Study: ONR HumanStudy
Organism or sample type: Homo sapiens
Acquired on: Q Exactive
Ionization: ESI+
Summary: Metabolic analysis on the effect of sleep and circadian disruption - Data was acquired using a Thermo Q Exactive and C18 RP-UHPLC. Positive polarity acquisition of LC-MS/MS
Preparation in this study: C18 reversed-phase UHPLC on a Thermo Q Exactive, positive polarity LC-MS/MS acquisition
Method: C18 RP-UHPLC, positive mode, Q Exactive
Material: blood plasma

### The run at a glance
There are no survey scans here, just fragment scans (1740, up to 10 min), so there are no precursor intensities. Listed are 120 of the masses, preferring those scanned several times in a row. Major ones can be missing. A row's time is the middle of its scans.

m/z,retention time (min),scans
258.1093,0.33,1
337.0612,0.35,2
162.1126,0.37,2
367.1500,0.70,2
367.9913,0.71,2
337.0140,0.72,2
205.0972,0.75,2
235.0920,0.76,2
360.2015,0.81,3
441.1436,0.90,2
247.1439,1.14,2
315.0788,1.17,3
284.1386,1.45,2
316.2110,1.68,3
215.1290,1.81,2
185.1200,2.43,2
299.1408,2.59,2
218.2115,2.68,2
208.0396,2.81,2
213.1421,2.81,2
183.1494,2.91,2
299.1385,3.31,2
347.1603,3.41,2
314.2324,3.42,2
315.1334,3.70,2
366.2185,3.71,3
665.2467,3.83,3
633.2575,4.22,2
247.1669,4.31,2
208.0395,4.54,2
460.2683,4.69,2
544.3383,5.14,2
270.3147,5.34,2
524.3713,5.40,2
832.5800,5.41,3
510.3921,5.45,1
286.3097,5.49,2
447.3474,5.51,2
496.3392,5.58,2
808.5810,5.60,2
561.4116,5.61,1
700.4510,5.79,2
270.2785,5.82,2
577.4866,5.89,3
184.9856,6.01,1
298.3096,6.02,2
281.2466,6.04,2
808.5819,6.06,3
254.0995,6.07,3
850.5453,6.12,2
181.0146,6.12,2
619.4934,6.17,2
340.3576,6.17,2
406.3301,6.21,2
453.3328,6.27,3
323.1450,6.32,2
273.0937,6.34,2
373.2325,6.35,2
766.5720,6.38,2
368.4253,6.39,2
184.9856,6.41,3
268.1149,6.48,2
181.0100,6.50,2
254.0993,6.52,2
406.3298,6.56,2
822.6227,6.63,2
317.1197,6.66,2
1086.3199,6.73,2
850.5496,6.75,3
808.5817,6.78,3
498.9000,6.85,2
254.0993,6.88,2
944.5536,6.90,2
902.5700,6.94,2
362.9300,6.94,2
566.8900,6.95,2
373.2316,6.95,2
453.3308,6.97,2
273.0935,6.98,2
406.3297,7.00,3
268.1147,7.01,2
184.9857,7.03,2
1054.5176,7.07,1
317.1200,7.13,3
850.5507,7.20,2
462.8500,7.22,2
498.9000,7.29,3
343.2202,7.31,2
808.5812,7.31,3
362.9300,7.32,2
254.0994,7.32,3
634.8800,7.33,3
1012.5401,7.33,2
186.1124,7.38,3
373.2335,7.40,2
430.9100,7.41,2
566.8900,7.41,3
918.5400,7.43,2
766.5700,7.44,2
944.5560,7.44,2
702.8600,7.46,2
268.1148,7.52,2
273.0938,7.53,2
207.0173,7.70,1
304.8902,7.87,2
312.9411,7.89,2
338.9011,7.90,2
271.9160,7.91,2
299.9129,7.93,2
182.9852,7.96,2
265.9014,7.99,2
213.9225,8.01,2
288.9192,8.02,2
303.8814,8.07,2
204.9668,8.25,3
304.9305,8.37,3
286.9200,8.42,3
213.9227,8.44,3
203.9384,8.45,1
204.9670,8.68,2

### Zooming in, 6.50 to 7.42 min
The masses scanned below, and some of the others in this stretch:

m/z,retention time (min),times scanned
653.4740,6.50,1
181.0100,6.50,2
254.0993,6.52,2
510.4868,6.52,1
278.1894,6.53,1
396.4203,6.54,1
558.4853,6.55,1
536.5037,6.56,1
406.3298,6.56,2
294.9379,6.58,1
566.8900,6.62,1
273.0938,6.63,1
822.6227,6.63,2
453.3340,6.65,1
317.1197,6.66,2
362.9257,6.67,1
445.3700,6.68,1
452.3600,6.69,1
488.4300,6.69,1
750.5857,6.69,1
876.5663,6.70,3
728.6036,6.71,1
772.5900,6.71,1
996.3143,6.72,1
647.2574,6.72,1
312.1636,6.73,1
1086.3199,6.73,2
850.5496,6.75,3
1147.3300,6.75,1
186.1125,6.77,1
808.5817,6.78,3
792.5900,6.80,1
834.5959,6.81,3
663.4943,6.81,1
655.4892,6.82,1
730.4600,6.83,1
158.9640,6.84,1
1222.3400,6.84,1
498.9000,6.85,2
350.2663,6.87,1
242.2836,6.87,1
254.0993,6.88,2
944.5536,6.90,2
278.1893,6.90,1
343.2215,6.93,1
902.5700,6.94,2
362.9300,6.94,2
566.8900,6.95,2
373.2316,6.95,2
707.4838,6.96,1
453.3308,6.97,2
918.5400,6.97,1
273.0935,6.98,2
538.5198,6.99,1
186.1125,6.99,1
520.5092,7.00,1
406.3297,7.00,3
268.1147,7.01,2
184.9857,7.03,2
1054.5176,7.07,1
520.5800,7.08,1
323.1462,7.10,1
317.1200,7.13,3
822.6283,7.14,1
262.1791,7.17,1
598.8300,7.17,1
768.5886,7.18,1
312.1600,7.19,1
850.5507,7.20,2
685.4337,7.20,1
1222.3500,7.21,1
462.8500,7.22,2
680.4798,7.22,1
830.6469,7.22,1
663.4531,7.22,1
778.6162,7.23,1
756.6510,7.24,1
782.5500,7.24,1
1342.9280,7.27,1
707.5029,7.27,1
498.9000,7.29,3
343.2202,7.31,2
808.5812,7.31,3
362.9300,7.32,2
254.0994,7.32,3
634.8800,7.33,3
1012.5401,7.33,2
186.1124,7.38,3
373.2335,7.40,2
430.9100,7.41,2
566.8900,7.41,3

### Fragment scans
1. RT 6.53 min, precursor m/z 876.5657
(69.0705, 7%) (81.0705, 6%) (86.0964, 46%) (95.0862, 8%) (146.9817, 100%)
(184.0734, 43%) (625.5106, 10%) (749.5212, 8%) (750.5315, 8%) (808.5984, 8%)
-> Low-mass fragments fit 95.0862 C7H11+, 86.0964 C5H12N+, 81.0705 C6H9+, 69.0705 C5H9+.

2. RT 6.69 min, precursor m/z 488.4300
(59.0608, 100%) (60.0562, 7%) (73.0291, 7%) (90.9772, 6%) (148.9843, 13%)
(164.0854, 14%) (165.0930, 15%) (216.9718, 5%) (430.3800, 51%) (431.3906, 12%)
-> Low-mass fragments fit 73.0291 C3H5O2+, 59.0608 C2H7N2+.

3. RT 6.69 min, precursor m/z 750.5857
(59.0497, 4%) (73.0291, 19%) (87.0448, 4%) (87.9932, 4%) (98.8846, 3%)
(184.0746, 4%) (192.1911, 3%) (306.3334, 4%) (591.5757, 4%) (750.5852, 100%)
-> A weak lead: HexCer 36:1;O2, C42H81NO8, [M+Na]+. This ion alone may not settle the call.
Fragment ions:
- 59.0497 = C3H7O+
- 73.0291 = C3H5O2+
- 87.0448 = C4H7O2+
- 750.5852 = C42H81NNaO8+ precursor

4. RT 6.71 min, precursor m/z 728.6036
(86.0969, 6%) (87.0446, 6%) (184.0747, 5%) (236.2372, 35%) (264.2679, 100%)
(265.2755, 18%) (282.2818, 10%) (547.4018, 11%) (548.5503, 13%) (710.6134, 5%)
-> Elutes with scan 3, and together they fit one molecule, C42H81NO8, as [M+Na]+ there and [M+H]+ here. hexosylceramide; HexCer 36:1;O2; C42H81NO8; [M+H]+. Sum composition; the individual chains are not resolved.
Fragment ions:
- 87.0446 = C4H7O2+
- 236.2372 = C16H30N+
- 264.2679 = C18H34N+

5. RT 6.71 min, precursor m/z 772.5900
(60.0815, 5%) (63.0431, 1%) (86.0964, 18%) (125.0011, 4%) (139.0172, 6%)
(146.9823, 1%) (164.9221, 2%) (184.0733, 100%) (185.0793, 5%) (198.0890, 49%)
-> The ion is C43H83NO8P+.
Ranked candidates for C43H83NO8P [M]+:
- 0.16 CCCCCC=CCC=CCCCCCCCC(=O)OC(COC(=O)CCCCCCCCCCCCCCC)COP(=O)(OC)OCC[N+](C)(C)C (in silico)
- 0.84 none of these
Fragment ions:
- 60.0815 = C3H10N+
- 86.0964 = C5H12N+
- 184.0733 = C5H15NO4P+
- 198.0890 = C6H17NO4P+

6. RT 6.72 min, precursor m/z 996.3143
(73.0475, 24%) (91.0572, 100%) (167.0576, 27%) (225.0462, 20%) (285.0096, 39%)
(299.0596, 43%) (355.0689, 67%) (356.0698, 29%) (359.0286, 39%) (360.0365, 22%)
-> Reads as siloxane background ion.

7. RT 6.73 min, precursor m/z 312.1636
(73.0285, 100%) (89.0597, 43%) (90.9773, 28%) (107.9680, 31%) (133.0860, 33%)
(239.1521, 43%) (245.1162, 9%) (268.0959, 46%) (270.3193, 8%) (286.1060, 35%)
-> Low-mass fragments fit 89.0597 C4H9O2+, 73.0285 C3H5O2+.

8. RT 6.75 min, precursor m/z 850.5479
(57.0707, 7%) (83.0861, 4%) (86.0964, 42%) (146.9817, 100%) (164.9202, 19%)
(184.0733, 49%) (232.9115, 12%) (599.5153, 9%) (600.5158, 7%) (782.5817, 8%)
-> Low-mass fragments fit 86.0964 C5H12N+, 57.0707 C4H9+.

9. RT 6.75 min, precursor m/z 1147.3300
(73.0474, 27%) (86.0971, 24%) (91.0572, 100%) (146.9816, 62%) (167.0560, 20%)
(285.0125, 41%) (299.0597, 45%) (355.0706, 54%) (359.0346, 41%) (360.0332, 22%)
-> Reads as siloxane background ion.

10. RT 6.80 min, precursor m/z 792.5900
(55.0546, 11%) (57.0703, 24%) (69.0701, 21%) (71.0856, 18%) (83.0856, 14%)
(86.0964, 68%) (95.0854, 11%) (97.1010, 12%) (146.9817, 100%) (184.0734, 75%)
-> The ion is C46H83NO7P+.
Fragment ions:
- 55.0546 = C4H7+
- 57.0703 = C4H9+
- 69.0701 = C5H9+
- 71.0856 = C5H11+
- 83.0856 = C6H11+
- 86.0964 = C5H12N+
- 95.0854 = C7H11+
- 97.1010 = C7H13+
- 184.0734 = C5H15NO4P+

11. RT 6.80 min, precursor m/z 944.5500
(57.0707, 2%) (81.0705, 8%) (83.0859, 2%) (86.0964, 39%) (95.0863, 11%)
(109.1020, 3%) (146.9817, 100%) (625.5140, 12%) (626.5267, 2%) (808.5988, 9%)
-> Low-mass fragments fit 95.0863 C7H11+, 86.0964 C5H12N+, 81.0705 C6H9+.

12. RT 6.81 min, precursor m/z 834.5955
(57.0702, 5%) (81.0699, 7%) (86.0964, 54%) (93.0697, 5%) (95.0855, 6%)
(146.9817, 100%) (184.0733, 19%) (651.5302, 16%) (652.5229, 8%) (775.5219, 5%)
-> C46H86NNaO8P+; most likely C46H86NO8P as [M+Na]+. No structure assigned.
Fragment ions:
- 57.0702 = C4H9+
- 81.0699 = C6H9+
- 86.0964 = C5H12N+
- 93.0697 = C7H9+
- 95.0855 = C7H11+
- 146.9817 = C2H5NaO4P+
- 775.5219 = C43H77NaO8P+ loss of C3H9N

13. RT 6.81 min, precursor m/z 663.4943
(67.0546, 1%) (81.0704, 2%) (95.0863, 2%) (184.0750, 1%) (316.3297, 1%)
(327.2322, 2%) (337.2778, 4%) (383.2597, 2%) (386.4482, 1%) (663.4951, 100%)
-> Low-mass fragments fit 95.0863 C7H11+, 81.0704 C6H9+, 67.0546 C5H7+.

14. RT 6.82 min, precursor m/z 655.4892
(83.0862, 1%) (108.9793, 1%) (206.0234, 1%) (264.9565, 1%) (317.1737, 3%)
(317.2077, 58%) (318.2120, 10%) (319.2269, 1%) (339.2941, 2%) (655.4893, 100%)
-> Best ion formula, uncertain: C39H68NaO6+.
Fragment ions:
- 317.2077 = C18H30NaO3+
- 655.4893 = C39H68NaO6+ precursor

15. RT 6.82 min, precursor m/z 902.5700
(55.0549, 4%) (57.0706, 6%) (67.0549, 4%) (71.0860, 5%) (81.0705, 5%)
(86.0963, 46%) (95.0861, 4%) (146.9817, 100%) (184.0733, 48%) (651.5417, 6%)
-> Low-mass fragments fit 86.0963 C5H12N+, 71.0860 C5H11+, 57.0706 C4H9+.

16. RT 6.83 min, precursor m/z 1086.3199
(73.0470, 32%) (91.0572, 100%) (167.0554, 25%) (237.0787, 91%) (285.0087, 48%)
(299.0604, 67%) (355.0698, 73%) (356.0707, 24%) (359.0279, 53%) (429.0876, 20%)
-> Reads as siloxane background ion.

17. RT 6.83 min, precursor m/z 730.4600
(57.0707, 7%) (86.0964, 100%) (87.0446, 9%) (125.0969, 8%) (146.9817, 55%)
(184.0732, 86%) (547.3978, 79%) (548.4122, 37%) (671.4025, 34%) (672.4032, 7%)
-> A weak lead: PC 28:1;O2, C36H70NO10P, [M+Na]+. This scan alone may not settle the call.
Fragment ions:
- 57.0707 = C4H9+
- 86.0964 = C5H12N+
- 87.0446 = C4H7O2+
- 125.0969 = C8H13O+
- 146.9817 = C2H5NaO4P+

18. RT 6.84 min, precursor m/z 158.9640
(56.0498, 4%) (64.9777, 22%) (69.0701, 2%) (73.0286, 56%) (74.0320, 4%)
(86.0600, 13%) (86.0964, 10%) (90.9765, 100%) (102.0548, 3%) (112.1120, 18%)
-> Unassigned.

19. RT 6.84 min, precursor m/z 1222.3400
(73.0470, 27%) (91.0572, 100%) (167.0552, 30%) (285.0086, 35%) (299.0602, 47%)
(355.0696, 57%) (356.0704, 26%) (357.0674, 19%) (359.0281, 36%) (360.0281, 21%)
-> Reads as siloxane background ion.

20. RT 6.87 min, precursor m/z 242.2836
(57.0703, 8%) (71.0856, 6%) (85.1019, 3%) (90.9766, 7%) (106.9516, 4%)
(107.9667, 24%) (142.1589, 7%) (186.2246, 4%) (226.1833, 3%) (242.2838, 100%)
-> The ion is C16H36N+.

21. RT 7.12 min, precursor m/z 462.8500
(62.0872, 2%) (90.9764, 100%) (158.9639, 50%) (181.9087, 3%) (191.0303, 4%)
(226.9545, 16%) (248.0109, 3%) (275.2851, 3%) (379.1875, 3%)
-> Likely salt cluster ion: C4H8O10Cl2Na6K+.

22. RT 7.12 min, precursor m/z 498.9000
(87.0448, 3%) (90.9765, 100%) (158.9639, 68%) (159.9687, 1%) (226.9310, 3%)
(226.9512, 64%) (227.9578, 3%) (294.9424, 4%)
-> Reads as salt cluster ion.

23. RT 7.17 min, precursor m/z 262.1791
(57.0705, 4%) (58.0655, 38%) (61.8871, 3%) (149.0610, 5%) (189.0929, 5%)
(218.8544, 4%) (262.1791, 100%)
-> Best ion formula, uncertain: C16H24NO2+. This scan alone may not settle the call.
Fragment ions:
- 57.0705 = C4H9+
- 58.0655 = C3H8N+
- 262.1791 = C16H24NO2+ precursor

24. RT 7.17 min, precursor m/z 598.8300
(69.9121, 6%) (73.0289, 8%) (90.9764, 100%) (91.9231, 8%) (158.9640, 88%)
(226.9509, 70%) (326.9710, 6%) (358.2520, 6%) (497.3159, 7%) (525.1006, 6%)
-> Reads as inorganic or metal-containing ion.

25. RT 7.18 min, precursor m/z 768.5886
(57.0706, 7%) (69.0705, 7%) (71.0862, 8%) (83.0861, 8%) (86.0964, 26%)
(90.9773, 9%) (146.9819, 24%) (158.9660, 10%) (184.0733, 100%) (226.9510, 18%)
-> Probably PC O-36:4, C44H82NO7P, as [M+H]+.
Fragment ions:
- 57.0706 = C4H9+
- 69.0705 = C5H9+
- 71.0862 = C5H11+
- 83.0861 = C6H11+
- 86.0964 = C5H12N+
- 184.0733 = C5H15NO4P+

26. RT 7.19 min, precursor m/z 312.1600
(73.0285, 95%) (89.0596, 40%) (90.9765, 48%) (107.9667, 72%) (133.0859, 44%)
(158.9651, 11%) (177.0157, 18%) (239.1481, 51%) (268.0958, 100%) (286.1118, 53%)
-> Low-mass fragments fit 89.0596 C4H9O2+, 73.0285 C3H5O2+.

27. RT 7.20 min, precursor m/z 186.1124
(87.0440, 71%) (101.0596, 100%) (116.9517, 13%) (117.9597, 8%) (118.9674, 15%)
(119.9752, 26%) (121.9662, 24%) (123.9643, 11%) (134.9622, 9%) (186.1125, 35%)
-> Best ion formula, uncertain: C9H16NO3+.
Fragment ions:
- 87.0440 = C4H7O2+ loss of C5H9NO
- 101.0596 = C5H9O2+ loss of C4H7NO
- 186.1125 = C9H16NO3+ precursor

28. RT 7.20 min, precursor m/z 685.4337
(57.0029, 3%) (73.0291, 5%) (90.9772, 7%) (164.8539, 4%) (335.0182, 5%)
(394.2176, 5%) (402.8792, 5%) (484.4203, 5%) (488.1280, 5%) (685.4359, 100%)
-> The ion is C42H63NaO4P+. This ion alone may not settle the call.

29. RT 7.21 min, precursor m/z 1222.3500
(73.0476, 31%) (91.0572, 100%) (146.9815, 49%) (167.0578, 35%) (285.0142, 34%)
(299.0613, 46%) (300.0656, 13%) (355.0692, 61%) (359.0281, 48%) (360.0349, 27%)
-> Reads as siloxane background ion.

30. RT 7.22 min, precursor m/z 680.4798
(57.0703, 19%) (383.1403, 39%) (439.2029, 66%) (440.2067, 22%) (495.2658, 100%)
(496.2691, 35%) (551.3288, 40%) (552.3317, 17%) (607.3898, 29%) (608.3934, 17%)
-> Likely Tris(2,4-di-tert-butylphenyl)phosphate, CC(C)(C)c1ccc(OP(=O)(Oc2ccc(C(C)(C)C)cc2C(C)(C)C)Oc2ccc(C(C)(C)C)cc2C(C)(C)C)c(C(C)(C)C)c1 (C42H63O4P, [M+NH4]+). Class: Organic phosphoric acids and derivatives.
Ranked candidates for C42H63O4P [M+NH4]+:
- 0.86 Tris(2,4-di-tert-butylphenyl)phosphate, CC(C)(C)c1ccc(OP(=O)(Oc2ccc(C(C)(C)C)cc2C(C)(C)C)Oc2ccc(C(C)(C)C)cc2C(C)(C)C)c(C(C)(C)C)c1
- 0.14 none of these
Fragment ions:
- 57.0703 = C4H9+
- 383.1403 = C22H24O4P+
- 439.2029 = C26H32O4P+
- 495.2658 = C30H40O4P+
- 551.3288 = C34H48O4P+
- 607.3898 = C38H56O4P+ loss of C4H11N

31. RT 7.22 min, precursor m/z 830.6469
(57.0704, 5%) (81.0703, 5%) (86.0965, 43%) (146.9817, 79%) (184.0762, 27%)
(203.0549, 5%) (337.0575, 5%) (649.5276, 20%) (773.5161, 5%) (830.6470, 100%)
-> Low-mass fragments fit 86.0965 C5H12N+, 81.0703 C6H9+, 57.0704 C4H9+.

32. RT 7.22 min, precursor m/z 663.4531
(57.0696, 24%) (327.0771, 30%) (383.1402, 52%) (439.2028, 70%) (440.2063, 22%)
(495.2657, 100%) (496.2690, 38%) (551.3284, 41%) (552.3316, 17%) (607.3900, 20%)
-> Elutes with scan 30, and together they fit one molecule, C42H63O4P, as [M+NH4]+ there and [M+H]+ here. Neutral formula C42H63O4P ([M+H]+); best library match Tris(2,4-di-tert-butylphenyl)phosphate, SMILES CC(C)(C)c1ccc(OP(=O)(Oc2ccc(C(C)(C)C)cc2C(C)(C)C)Oc2ccc(C(C)(C)C)cc2C(C)(C)C)c(C(C)(C)C)c1.
Fragment ions:
- 327.0771 = C18H16O4P+
- 383.1402 = C22H24O4P+
- 439.2028 = C26H32O4P+
- 495.2657 = C30H40O4P+
- 551.3284 = C34H48O4P+
- 607.3900 = C38H56O4P+ loss of C4H8

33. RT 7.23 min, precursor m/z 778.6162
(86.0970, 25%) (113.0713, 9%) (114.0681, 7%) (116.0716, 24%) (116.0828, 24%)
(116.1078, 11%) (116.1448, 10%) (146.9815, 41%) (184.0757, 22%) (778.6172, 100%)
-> Low-mass fragments fit 116.1078 C6H14NO+, 113.0713 C5H9N2O+, 86.0970 C5H12N+.

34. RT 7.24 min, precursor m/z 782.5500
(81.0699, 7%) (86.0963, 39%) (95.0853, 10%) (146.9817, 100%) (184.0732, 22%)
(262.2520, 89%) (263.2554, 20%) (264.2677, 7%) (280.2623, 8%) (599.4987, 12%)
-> Low-mass fragments fit 95.0853 C7H11+, 86.0963 C5H12N+, 81.0699 C6H9+.

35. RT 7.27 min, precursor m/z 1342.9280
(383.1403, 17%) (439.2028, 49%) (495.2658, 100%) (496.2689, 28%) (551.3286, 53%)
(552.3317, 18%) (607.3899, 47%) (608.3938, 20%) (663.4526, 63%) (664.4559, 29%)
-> Appears at about the same time as scan 30, and the two masses fit one molecule, C42H63O4P, as [M+NH4]+ there and [2M+NH4]+ here. The ion is then C84H130NO8P2+.

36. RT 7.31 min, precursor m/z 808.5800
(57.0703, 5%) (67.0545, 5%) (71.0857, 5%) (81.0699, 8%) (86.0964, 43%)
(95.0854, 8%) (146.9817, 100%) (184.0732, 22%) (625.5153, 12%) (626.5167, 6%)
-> C44H84NNaO8P+; most likely C44H84NO8P as [M+Na]+. No structure assigned.
Fragment ions:
- 57.0703 = C4H9+
- 67.0545 = C5H7+
- 71.0857 = C5H11+
- 81.0699 = C6H9+
- 86.0964 = C5H12N+
- 95.0854 = C7H11+
- 146.9817 = C2H5NaO4P+

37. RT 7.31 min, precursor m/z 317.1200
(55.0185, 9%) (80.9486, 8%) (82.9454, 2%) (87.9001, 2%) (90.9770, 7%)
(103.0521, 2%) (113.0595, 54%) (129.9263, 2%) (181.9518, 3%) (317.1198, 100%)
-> C12H22NaO8+; most likely C12H22O8 as [M+Na]+. No structure assigned. This ion alone may not settle the call.
Fragment ions:
- 55.0185 = C3H3O+
- 113.0595 = C6H9O2+
- 317.1198 = C12H22NaO8+ precursor

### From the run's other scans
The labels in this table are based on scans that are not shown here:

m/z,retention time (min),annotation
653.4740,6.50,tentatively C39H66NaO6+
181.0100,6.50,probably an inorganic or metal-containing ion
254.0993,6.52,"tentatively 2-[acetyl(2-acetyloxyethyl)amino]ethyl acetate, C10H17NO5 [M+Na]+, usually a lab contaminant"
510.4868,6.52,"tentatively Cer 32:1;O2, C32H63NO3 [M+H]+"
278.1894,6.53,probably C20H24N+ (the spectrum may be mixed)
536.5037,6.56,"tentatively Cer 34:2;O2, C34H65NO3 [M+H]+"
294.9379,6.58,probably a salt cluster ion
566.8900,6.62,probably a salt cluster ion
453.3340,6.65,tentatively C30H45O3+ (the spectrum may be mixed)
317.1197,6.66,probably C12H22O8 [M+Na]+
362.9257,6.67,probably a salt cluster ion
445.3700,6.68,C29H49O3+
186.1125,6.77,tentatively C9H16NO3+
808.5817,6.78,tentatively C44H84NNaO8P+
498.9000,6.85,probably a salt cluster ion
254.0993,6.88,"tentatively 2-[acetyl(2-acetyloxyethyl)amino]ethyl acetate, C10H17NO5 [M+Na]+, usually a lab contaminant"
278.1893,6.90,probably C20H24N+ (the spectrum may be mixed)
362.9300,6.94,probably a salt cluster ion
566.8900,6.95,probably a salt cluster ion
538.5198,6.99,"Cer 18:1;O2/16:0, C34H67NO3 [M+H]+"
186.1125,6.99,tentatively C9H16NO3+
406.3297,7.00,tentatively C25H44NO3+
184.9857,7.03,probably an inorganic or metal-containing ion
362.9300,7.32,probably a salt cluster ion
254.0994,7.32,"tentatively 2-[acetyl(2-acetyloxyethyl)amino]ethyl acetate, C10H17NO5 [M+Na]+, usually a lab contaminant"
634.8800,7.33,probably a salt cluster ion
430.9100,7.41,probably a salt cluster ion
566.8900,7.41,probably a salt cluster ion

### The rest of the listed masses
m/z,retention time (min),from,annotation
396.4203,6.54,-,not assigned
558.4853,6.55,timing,probably [M+Na]+ of the molecule that gives 536.5037 (tentatively Cer 34:2;O2)
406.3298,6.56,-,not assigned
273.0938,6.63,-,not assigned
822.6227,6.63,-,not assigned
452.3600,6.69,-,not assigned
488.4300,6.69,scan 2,not assigned
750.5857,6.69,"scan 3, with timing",probably [M+Na]+ of the molecule that gives 728.6036 (HexCer 36:1;O2)
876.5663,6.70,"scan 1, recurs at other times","not assigned (perhaps background, or a peak's tail)"
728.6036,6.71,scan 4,"HexCer 36:1;O2, C42H81NO8 [M+H]+"
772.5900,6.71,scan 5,C43H83NO8P+
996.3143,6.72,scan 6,probably a siloxane background ion
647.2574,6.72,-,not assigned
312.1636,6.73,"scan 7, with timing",probably [M+NH4]+ of the molecule that gives 317.1197 (C12H22O8)
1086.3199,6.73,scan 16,probably a siloxane background ion
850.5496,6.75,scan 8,not assigned
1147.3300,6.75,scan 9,probably a siloxane background ion
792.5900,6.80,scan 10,C46H83NO7P+
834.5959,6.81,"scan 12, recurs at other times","probably C46H86NO8P [M+Na]+ (perhaps background, or a peak's tail)"
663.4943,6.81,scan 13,not assigned
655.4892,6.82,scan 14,tentatively C39H68NaO6+
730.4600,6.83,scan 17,"tentatively PC 28:1;O2, C36H70NO10P [M+Na]+"
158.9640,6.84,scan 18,not assigned
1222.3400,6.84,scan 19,probably a siloxane background ion
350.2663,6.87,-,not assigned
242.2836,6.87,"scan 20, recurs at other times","probably C16H36N+ (perhaps background, or a peak's tail)"
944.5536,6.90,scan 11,not assigned
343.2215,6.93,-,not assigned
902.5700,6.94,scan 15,not assigned
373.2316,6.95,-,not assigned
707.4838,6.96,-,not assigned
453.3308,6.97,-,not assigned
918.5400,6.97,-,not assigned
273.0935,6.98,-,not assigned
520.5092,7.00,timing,probably [M+H-H2O]+ of the molecule that gives 538.5198 (Cer 18:1;O2/16:0)
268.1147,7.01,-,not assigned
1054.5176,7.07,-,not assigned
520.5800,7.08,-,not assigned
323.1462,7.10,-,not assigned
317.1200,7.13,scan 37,probably C12H22O8 [M+Na]+
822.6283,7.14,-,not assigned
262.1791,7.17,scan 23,tentatively C16H24NO2+
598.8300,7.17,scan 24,probably an inorganic or metal-containing ion
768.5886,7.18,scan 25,"likely PC O-36:4, C44H82NO7P [M+H]+"
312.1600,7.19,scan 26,not assigned
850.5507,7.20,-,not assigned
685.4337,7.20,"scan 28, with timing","probably [M+Na]+ of the molecule that gives 663.4531 (putatively Tris(2,4-di-tert-butylphenyl)phosphate), usually a lab contaminant"
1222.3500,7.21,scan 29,probably a siloxane background ion
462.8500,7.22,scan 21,probably a salt cluster ion
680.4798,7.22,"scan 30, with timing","probably [M+NH4]+ of the molecule that gives 663.4531 (putatively Tris(2,4-di-tert-butylphenyl)phosphate), usually a lab contaminant"
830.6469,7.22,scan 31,not assigned
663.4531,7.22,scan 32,"putatively Tris(2,4-di-tert-butylphenyl)phosphate, C42H63O4P [M+H]+, usually a lab contaminant"
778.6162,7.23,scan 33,not assigned
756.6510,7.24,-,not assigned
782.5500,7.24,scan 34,not assigned
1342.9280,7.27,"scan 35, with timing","probably [2M+NH4]+ of the molecule that gives 663.4531 (putatively Tris(2,4-di-tert-butylphenyl)phosphate), usually a lab contaminant"
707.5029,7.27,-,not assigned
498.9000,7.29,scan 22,probably a salt cluster ion
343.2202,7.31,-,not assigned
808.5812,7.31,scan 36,probably C44H84NO8P [M+Na]+
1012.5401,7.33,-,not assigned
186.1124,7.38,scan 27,tentatively C9H16NO3+
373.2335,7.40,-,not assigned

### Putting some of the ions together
- At 6.56 min, 2 masses probably come from one molecule, tentatively Cer 34:2;O2 (C34H65NO3): 536.5037 [M+H]+ and 558.4853 [M+Na]+.
- At 6.66 min, 2 masses probably come from one molecule, C12H22O8: 317.1197 [M+Na]+ and 312.1636 [M+NH4]+.
- At 6.71 min, 2 masses probably come from one molecule, HexCer 36:1;O2 (C42H81NO8): 728.6036 [M+H]+ and 750.5857 [M+Na]+.
- At 6.99 min, 2 masses probably come from one molecule, Cer 18:1;O2/16:0 (C34H67NO3): 538.5198 [M+H]+ and 520.5092 [M+H-H2O]+.
- At 7.22 min, 4 masses probably come from one molecule, putatively Tris(2,4-di-tert-butylphenyl)phosphate (C42H63O4P), usually a lab contaminant: 663.4531 [M+H]+, 685.4337 [M+Na]+, 680.4798 [M+NH4]+ and 1342.9280 [2M+NH4]+.